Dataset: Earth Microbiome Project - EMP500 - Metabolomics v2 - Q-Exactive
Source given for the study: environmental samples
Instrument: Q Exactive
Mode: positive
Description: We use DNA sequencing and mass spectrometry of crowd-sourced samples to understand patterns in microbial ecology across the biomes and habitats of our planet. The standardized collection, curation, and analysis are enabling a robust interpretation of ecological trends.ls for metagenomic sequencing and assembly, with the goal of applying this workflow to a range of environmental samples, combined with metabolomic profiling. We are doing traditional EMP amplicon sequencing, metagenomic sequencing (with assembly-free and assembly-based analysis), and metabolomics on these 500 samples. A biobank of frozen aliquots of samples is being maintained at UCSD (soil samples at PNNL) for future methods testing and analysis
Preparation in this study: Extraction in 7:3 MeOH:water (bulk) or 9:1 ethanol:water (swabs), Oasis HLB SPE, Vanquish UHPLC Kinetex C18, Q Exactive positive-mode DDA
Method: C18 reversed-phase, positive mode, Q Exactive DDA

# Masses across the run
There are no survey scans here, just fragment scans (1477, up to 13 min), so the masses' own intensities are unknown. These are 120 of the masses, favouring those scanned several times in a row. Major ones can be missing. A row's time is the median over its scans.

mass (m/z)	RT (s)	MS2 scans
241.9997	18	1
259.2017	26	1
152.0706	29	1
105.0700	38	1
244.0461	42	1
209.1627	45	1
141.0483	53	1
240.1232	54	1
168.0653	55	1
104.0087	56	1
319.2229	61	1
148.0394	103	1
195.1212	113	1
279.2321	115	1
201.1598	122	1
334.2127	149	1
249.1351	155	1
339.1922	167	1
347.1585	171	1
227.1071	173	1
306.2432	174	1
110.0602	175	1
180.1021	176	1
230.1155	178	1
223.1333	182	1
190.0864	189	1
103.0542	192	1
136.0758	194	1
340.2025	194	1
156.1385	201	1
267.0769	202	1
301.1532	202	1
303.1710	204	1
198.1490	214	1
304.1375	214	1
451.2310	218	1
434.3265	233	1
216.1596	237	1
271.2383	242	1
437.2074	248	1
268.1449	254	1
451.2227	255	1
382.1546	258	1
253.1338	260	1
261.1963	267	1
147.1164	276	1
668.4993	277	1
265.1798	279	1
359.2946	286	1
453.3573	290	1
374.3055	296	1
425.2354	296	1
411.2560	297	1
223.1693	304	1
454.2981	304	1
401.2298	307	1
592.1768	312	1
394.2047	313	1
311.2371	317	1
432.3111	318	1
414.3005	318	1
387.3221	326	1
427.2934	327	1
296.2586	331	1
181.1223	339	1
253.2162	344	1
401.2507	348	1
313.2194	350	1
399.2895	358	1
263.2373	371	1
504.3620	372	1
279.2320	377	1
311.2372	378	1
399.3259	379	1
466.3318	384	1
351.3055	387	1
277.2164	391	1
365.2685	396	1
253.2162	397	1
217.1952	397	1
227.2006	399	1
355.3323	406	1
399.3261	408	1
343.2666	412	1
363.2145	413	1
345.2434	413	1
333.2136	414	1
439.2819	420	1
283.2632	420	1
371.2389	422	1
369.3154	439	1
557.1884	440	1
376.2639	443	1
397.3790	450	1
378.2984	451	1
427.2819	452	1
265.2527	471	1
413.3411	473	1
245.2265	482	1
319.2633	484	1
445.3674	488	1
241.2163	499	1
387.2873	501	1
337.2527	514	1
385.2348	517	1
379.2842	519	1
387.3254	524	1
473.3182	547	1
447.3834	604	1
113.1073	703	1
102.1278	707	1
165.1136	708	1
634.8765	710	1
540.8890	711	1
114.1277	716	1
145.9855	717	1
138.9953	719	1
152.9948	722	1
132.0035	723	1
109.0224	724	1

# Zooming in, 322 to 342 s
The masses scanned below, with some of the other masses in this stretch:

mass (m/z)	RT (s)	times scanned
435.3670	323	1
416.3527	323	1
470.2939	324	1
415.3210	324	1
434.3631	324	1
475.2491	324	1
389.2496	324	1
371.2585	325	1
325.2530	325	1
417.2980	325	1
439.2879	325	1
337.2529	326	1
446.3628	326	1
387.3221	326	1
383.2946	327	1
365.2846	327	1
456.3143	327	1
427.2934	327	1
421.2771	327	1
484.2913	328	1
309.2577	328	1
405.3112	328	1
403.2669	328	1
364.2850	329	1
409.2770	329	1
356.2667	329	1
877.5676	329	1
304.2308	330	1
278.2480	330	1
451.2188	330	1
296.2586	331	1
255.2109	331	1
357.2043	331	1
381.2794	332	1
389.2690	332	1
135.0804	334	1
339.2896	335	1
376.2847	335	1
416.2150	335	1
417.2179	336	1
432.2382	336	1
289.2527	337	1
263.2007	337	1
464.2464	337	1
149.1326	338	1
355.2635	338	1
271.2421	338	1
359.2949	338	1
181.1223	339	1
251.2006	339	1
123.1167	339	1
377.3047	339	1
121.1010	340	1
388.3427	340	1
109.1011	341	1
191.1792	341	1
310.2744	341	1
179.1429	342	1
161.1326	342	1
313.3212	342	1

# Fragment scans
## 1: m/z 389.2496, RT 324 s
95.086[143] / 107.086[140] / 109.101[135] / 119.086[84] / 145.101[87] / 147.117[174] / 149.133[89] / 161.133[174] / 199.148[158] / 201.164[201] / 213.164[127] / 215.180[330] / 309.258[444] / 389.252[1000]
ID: Small ions: 161.133 C12H17+, 149.133 C11H17+, 145.101 C11H13+, 119.086 C9H11+, 109.101 C8H13+, 107.086 C8H11+, 95.086 C7H11+.

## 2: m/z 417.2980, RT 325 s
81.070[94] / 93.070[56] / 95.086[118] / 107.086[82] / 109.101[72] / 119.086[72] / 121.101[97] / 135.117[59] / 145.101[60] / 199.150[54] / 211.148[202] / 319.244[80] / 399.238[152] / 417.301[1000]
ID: Small ions: 145.101 C11H13+, 119.086 C9H11+, 109.101 C8H13+, 107.086 C8H11+, 95.086 C7H11+, 93.070 C7H9+, 81.070 C6H9+.

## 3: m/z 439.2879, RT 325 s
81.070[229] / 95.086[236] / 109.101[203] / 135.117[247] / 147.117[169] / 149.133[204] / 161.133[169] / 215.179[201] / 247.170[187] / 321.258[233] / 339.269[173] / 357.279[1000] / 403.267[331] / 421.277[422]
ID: Tentative composition C25H43O4S+. (p = 0.69).
Peak assignments:
  81.070: C6H9+
  95.086: C7H11+
  109.101: C8H13+
  149.133: C11H17+
  161.133: C12H17+
  215.179: C16H23+
  247.170: C16H23O2+
  321.258: C24H33+
  339.269: C24H35O+
  357.279: C24H37O2+
  403.267: C25H39O2S+ (loss of 2 H2O)
  421.277: C25H41O3S+ (loss of H2O)

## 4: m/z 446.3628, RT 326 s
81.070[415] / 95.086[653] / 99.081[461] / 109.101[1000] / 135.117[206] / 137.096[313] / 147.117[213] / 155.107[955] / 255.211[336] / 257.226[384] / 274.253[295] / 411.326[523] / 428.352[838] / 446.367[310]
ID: Composition C28H48NO3+; not identified further. (p = 0.99).
Peak assignments:
  81.070: C6H9+
  95.086: C7H11+
  99.081: C6H11O+
  109.101: C8H13+
  137.096: C9H13O+
  155.107: C9H15O2+
  255.211: C19H27+
  257.226: C19H29+
  274.253: C19H32N+
  411.326: C28H43O2+ (loss of H2O + NH3)
  428.352: C28H46NO2+ (loss of H2O)
  446.367: C28H48NO3+ precursor

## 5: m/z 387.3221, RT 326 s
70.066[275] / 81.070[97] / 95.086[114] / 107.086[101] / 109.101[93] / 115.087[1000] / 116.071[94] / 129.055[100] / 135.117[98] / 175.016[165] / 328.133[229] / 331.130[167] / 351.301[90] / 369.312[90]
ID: Ion C21H43N2O4+, likely [M+H]+ of C21H42N2O4; structure open. (p = 0.89).
Peak assignments:
  70.066: C4H8N+
  81.070: C6H9+
  95.086: C7H11+
  107.086: C8H11+
  109.101: C8H13+
  115.087: C5H11N2O+
  116.071: C5H10NO2+
  129.055: C6H9O3+
  351.301: C21H39N2O2+ (loss of 2 H2O)
  369.312: C21H41N2O3+ (loss of H2O)

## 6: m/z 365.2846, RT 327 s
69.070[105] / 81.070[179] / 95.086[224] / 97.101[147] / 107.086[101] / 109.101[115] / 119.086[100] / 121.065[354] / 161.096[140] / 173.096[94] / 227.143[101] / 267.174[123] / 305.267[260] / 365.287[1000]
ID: Small ions: 121.065 C8H9O+, 119.086 C9H11+, 109.101 C8H13+, 107.086 C8H11+, 97.101 C7H13+, 95.086 C7H11+, 81.070 C6H9+, 69.070 C5H9+.

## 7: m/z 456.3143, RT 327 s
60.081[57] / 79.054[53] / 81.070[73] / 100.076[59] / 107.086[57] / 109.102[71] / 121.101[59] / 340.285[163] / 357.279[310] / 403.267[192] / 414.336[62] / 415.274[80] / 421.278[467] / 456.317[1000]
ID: Tentative composition C25H46NO4S+. (p = 0.77).
Peak assignments:
  60.081: C3H10N+
  79.054: C6H7+
  81.070: C6H9+
  100.076: C5H10NO+
  107.086: C8H11+
  109.102: C8H13+
  340.285: C20H38NO3+
  357.279: C24H37O2+
  403.267: C25H39O2S+ (loss of 2 H2O + NH3)
  421.278: C25H41O3S+ (loss of H2O + NH3)
  456.317: C25H46NO4S+ precursor

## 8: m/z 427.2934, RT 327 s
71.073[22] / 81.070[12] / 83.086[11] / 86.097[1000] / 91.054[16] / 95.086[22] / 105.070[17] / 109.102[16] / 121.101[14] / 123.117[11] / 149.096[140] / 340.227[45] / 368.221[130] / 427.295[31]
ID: Tentative composition C19H44N2O6P+. Another ion of the same compound would help confirm this. (p = 0.71).
Peak assignments:
  86.097: C5H12N+
  149.096: C10H13O+
  368.221: C16H35NO6P+ (loss of C3H9N)
  427.295: C19H44N2O6P+ precursor

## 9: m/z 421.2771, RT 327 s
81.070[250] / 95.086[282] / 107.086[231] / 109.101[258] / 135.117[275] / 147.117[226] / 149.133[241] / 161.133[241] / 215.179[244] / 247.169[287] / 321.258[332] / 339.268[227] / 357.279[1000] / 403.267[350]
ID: Mass differences fit H2O to 403.267. Candidate ion formulas, none certain: C25H41O3S+, score 0.76. Under C25H41O3S+: fragment formulas: 403.267 C25H39O2S+, 357.279 C24H37O2+, 339.268 C24H35O+, 321.258 C24H33+, 247.169 C16H23O2+, 215.179 C16H23+, 161.133 C12H17+, 149.133 C11H17+, 109.101 C8H13+, 107.086 C8H11+, 95.086 C7H11+, 81.070 C6H9+.

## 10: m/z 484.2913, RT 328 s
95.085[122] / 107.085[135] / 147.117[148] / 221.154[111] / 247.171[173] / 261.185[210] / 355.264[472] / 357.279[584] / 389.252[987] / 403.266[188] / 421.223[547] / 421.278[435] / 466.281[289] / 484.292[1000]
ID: Mass differences fit H2O to 466.281. Candidate ion formulas, none certain: C26H46NO3S2+, score 0.54. Top candidate: [M+H]+ of C26H45NO3S2. Under C26H46NO3S2+: peaks explained: 466.281 C26H44NO2S2+, 421.278 C25H41O3S+, 421.223 C24H37O2S2+, 403.266 C25H39O2S+, 389.252 C24H37O2S+, 357.279 C24H37O2+, 355.264 C24H35O2+, 261.185 C17H25O2+, 221.154 C14H21O2+, 107.085 C8H11+, 95.085 C7H11+.

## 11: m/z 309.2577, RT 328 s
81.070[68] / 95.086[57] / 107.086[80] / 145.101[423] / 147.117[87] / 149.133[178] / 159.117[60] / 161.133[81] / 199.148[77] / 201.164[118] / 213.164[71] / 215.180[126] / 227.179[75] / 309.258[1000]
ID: Tentative composition C23H33+. The call may need more than this one scan. (p = 0.62).
Peak assignments:
  81.070: C6H9+
  95.086: C7H11+
  107.086: C8H11+
  145.101: C11H13+
  149.133: C11H17+
  159.117: C12H15+
  161.133: C12H17+
  199.148: C15H19+
  201.164: C15H21+
  213.164: C16H21+ (loss of C7H12)
  215.180: C16H23+ (loss of C7H10)
  227.179: C17H23+ (loss of C6H10)
  309.258: C23H33+ precursor

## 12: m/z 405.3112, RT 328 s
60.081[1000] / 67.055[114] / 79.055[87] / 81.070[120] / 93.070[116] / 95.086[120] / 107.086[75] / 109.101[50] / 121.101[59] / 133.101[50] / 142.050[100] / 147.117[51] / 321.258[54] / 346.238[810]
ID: Tentative composition C24H41N2O3+. (p = 0.70).
Peak assignments:
  60.081: C3H10N+
  67.055: C5H7+
  79.055: C6H7+
  81.070: C6H9+
  93.070: C7H9+
  95.086: C7H11+
  107.086: C8H11+
  109.101: C8H13+
  142.050: C6H8NO3+
  346.238: C21H32NO3+ (loss of C3H9N)

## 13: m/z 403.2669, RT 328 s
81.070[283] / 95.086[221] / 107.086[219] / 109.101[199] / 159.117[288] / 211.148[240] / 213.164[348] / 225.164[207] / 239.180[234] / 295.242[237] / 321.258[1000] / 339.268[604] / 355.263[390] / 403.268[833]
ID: Mass differences fit CH4S to 355.263. Candidate ion formulas, none certain: C25H39O2S+, score 0.89. Under C25H39O2S+: fragments: 355.263 C24H35O2+, 339.268 C24H35O+, 321.258 C24H33+, 295.242 C22H31+, 239.180 C18H23+, 225.164 C17H21+, 213.164 C16H21+, 211.148 C16H19+, 159.117 C12H15+, 109.101 C8H13+, 107.086 C8H11+, 95.086 C7H11+, 81.070 C6H9+.

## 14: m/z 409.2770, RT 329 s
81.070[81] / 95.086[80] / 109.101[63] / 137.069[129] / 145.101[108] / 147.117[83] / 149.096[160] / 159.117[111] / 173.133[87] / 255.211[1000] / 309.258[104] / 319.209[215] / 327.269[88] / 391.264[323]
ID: Small ions: 173.133 C13H17+, 159.117 C12H15+, 149.096 C10H13O+, 145.101 C11H13+, 109.101 C8H13+, 95.086 C7H11+, 81.070 C6H9+.

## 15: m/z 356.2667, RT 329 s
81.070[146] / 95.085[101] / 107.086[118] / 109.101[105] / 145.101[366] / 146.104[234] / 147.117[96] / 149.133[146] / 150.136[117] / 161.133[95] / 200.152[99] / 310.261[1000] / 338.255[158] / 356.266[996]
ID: Composition C24H35O2+; not identified further. What was isolated is the M+1 isotope of that ion.

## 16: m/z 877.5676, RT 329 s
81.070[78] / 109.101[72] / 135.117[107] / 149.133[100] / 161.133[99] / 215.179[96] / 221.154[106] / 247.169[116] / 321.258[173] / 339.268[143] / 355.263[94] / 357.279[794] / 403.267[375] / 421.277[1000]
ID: Small ions: 161.133 C12H17+, 149.133 C11H17+, 109.101 C8H13+, 81.070 C6H9+.

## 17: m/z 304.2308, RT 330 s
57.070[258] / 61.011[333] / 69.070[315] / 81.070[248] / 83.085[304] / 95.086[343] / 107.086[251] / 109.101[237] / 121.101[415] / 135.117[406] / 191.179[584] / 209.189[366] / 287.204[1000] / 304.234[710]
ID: Mass differences fit NH3 to 287.204. Candidate ion formulas, none certain: C16H34NO2S+, score 0.74. Top candidate: [M+H]+ of C16H33NO2S. Under C16H34NO2S+: assigned ions: 287.204 C16H31O2S+, 209.189 C14H25O+, 191.179 C14H23+, 109.101 C8H13+, 107.086 C8H11+, 95.086 C7H11+, 83.085 C6H11+, 81.070 C6H9+, 69.070 C5H9+, 61.011 C2H5S+, 57.070 C4H9+.

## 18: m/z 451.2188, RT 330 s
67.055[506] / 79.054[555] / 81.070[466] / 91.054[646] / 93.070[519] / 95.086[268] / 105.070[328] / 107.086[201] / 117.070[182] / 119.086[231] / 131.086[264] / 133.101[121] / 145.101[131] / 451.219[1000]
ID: Small ions: 145.101 C11H13+, 131.086 C10H11+, 119.086 C9H11+, 117.070 C9H9+, 107.086 C8H11+, 105.070 C8H9+, 95.086 C7H11+, 93.070 C7H9+, 91.054 C7H7+, 81.070 C6H9+, 79.054 C6H7+, 67.055 C5H7+. Candidate ion formulas, none certain: C21H31N4O7+, score 0.37; C20H35O11+, score 0.24.

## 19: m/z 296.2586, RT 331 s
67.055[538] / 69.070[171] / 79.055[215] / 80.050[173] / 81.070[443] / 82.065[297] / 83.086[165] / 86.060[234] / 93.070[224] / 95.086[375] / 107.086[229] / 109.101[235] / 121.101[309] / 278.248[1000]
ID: Tentatively the lipid SPB 18:3;O2 (C18H33NO2, [M+H]+). (p = 0.52).
Peak assignments:
  67.055: C5H7+
  69.070: C5H9+
  79.055: C6H7+
  80.050: C5H6N+
  81.070: C6H9+
  82.065: C5H8N+
  83.086: C6H11+
  86.060: C4H8NO+
  93.070: C7H9+
  95.086: C7H11+
  107.086: C8H11+
  109.101: C8H13+
  278.248: C18H32NO+ (loss of H2O)

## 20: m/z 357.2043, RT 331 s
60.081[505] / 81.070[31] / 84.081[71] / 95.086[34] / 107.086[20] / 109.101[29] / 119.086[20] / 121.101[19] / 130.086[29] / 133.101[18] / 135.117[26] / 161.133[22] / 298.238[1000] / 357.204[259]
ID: Tentative composition C20H30NaO4+. A better scan would help confirm this. Some main peaks are unassigned, so the spectrum may be mixed.

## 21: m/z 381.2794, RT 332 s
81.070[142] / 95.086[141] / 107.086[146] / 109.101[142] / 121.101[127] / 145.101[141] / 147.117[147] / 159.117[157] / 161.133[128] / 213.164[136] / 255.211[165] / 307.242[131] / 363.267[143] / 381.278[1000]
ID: Composition C26H37O2+; not identified further. (p = 0.99). Class: Steroids and steroid derivatives.
Peak assignments:
  81.070: C6H9+
  95.086: C7H11+
  107.086: C8H11+
  109.101: C8H13+
  145.101: C11H13+
  159.117: C12H15+
  161.133: C12H17+
  213.164: C16H21+
  255.211: C19H27+
  307.242: C23H31+ (loss of C3H6O2)
  363.267: C26H35O+ (loss of H2O)
  381.278: C26H37O2+ precursor

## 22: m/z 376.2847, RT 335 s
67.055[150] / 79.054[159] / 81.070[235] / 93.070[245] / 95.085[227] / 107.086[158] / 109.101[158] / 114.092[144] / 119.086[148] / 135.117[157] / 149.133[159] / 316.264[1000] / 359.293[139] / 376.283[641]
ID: Composition C23H38NO3+; not identified further. (p = 0.99).
Peak assignments:
  67.055: C5H7+
  79.054: C6H7+
  81.070: C6H9+
  93.070: C7H9+
  95.085: C7H11+
  107.086: C8H11+
  109.101: C8H13+
  114.092: C6H12NO+
  119.086: C9H11+
  149.133: C11H17+
  316.264: C21H34NO+ (loss of C2H4O2)
  376.283: C23H38NO3+ precursor

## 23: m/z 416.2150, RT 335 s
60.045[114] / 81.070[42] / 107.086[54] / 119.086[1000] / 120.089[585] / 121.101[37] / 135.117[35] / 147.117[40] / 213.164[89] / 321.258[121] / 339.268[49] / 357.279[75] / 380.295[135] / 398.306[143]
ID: Tentative composition C24H31O6+. What was isolated is the M+1 isotope of that ion.

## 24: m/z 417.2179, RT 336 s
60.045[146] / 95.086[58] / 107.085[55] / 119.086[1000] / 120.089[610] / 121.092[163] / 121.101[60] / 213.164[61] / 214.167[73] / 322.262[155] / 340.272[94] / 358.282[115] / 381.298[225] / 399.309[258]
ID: Small ions: 119.086 C9H11+, 107.085 C8H11+, 95.086 C7H11+, 60.045 C2H6NO+. Candidate ion formulas, none certain: C26H29N2O3+, score 0.11.

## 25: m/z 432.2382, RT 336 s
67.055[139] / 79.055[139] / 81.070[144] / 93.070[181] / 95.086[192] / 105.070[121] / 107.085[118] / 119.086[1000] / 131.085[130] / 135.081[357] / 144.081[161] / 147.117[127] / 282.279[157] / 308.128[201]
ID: Tentative composition C24H34NO6+. (p = 0.57).
Peak assignments:
  67.055: C5H7+
  79.055: C6H7+
  81.070: C6H9+
  93.070: C7H9+
  95.086: C7H11+
  105.070: C8H9+
  107.085: C8H11+
  119.086: C9H11+
  131.085: C10H11+
  135.081: C9H11O+
  144.081: C10H10N+

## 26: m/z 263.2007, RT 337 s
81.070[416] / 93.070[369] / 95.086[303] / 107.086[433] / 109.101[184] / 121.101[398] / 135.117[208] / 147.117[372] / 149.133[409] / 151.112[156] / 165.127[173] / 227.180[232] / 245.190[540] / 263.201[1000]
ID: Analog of FA 18:4; mass difference -14.0157, -CH2. 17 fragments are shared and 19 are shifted. Formula C17H26O2, [M+H]+. Suggests one CH2 fewer (demethylated form or lower homolog). The link is tentative.
Peak assignments:
  81.070: C6H9+
  93.070: C7H9+
  95.086: C7H11+
  107.086: C8H11+
  109.101: C8H13+
  149.133: C11H17+
  151.112: C10H15O+
  165.127: C11H17O+ (loss of C6H10O)
  227.180: C17H23+ (loss of 2 H2O)
  245.190: C17H25O+ (loss of H2O)
  263.201: C17H27O2+ precursor

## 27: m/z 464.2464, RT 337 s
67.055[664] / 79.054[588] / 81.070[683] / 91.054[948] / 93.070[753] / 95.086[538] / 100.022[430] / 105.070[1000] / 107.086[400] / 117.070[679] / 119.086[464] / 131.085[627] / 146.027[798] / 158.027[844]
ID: Tentative composition C25H38NO5S+. (p = 0.79).
Peak assignments:
  67.055: C5H7+
  79.054: C6H7+
  81.070: C6H9+
  91.054: C7H7+
  93.070: C7H9+
  95.086: C7H11+
  100.022: C4H6NS+
  105.070: C8H9+
  107.086: C8H11+
  117.070: C9H9+
  119.086: C9H11+
  131.085: C10H11+
  146.027: C5H8NO2S+
  158.027: C6H8NO2S+

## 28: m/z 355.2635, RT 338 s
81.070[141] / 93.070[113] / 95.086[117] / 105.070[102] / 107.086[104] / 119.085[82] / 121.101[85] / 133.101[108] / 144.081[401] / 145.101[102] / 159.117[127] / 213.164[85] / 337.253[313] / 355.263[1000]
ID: Composition C24H35O2+; not identified further. (p = 1.00). Class: Steroids and steroid derivatives.
Peak assignments:
  81.070: C6H9+
  93.070: C7H9+
  95.086: C7H11+
  105.070: C8H9+
  107.086: C8H11+
  119.085: C9H11+
  145.101: C11H13+
  159.117: C12H15+
  213.164: C16H21+
  337.253: C24H33O+ (loss of H2O)
  355.263: C24H35O2+ precursor
Chance of each structure for C24H38O4 [M+H-2H2O]+:
  Apocholic acid, CC(CCC(=O)O)C1CCC2=C3CCC4CC(O)CCC4(C)C3CC(O)C21C: 33%
  CC(CCC(=O)O)C1CCC2C3C(O)CC4CCC=CC4(C)C3CC(O)C12C: 11%
  none of these: 56%

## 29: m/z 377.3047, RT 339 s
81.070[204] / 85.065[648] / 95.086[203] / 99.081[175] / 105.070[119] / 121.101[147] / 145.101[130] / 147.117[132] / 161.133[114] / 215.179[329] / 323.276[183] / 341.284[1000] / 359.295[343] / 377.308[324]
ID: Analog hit: cholic acid | CC(CCC(=O)O)C1CCC2C3C(O)CC4CC(O)CCC4(C)C3CC(O)C12C | [M+H-H2O]+ | delta -13.9793 | +H2 -O. (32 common, 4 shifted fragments) Ion formula C24H41O3+. Probably a carbonyl reduced to CH2; the site is not known. The formula is firmer than the structure.
Peak assignments:
  81.070: C6H9+
  85.065: C5H9O+
  95.086: C7H11+
  105.070: C8H9+
  145.101: C11H13+
  161.133: C12H17+
  215.179: C16H23+
  341.284: C24H37O+ (loss of 2 H2O)
  359.295: C24H39O2+ (loss of H2O)
  377.308: C24H41O3+ precursor

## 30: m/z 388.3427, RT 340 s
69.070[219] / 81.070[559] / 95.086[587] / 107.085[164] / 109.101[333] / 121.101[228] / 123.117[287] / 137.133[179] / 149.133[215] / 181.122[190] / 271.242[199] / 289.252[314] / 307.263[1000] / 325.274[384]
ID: Candidate ion formulas, none certain: C22H46NO4+, score 0.88. Under C22H46NO4+: assigned ions: 325.274 C20H37O3+, 307.263 C20H35O2+, 289.252 C20H33O+, 271.242 C20H31+, 181.122 C11H17O2+, 149.133 C11H17+, 137.133 C10H17+, 123.117 C9H15+, 109.101 C8H13+, 107.085 C8H11+, 95.086 C7H11+, 81.070 C6H9+, 69.070 C5H9+.

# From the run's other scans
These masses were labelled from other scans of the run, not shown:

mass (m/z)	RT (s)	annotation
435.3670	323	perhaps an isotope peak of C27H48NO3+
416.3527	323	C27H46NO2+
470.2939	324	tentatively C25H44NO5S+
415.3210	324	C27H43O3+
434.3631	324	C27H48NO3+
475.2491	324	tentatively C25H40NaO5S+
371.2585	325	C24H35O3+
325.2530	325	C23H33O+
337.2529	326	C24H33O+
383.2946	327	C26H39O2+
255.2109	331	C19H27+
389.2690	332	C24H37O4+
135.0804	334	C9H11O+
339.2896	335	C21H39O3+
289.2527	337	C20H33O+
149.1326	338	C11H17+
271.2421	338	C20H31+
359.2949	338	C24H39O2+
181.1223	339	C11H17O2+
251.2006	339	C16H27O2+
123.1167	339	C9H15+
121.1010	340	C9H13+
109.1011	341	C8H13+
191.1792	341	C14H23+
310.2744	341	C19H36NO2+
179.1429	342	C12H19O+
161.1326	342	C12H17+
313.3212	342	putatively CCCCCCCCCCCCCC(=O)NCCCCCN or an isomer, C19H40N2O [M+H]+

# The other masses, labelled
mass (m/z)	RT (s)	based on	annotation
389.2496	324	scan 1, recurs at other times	no label (perhaps background, or a peak's tail)
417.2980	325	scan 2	no label
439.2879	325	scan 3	tentatively C25H43O4S+
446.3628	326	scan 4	C28H48NO3+
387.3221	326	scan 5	probably C21H42N2O4 [M+H]+
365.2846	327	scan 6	no label
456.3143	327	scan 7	tentatively C25H46NO4S+
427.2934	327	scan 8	tentatively C19H44N2O6P+
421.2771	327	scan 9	no label
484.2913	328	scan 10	no label
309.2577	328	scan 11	tentatively C23H33+
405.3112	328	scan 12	tentatively C24H41N2O3+
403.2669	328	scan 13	no label
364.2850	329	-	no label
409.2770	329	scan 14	no label
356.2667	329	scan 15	perhaps an isotope peak of C24H35O2+
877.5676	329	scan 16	no label
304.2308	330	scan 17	no label
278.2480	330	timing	probably [M+H-H2O]+ of the molecule that gives 296.2586 (tentatively SPB 18:3;O2)
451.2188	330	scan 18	no label
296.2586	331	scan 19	tentatively SPB 18:3;O2, C18H33NO2 [M+H]+
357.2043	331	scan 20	tentatively C20H30NaO4+ (the spectrum may be mixed)
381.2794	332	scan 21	C26H37O2+
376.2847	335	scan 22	C23H38NO3+
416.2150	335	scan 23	perhaps an isotope peak of C24H31O6+
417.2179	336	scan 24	no label
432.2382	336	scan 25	tentatively C24H34NO6+
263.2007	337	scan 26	probably C17H26O2 [M+H]+
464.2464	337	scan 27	tentatively C25H38NO5S+
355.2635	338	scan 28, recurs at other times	C24H35O2+ (perhaps background, or a peak's tail)
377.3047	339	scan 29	C24H41O3+
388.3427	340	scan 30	no label

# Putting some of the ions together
- At 331 s, 2 masses probably come from one molecule, tentatively SPB 18:3;O2 (C18H33NO2): 296.2586 [M+H]+ and 278.2480 [M+H-H2O]+.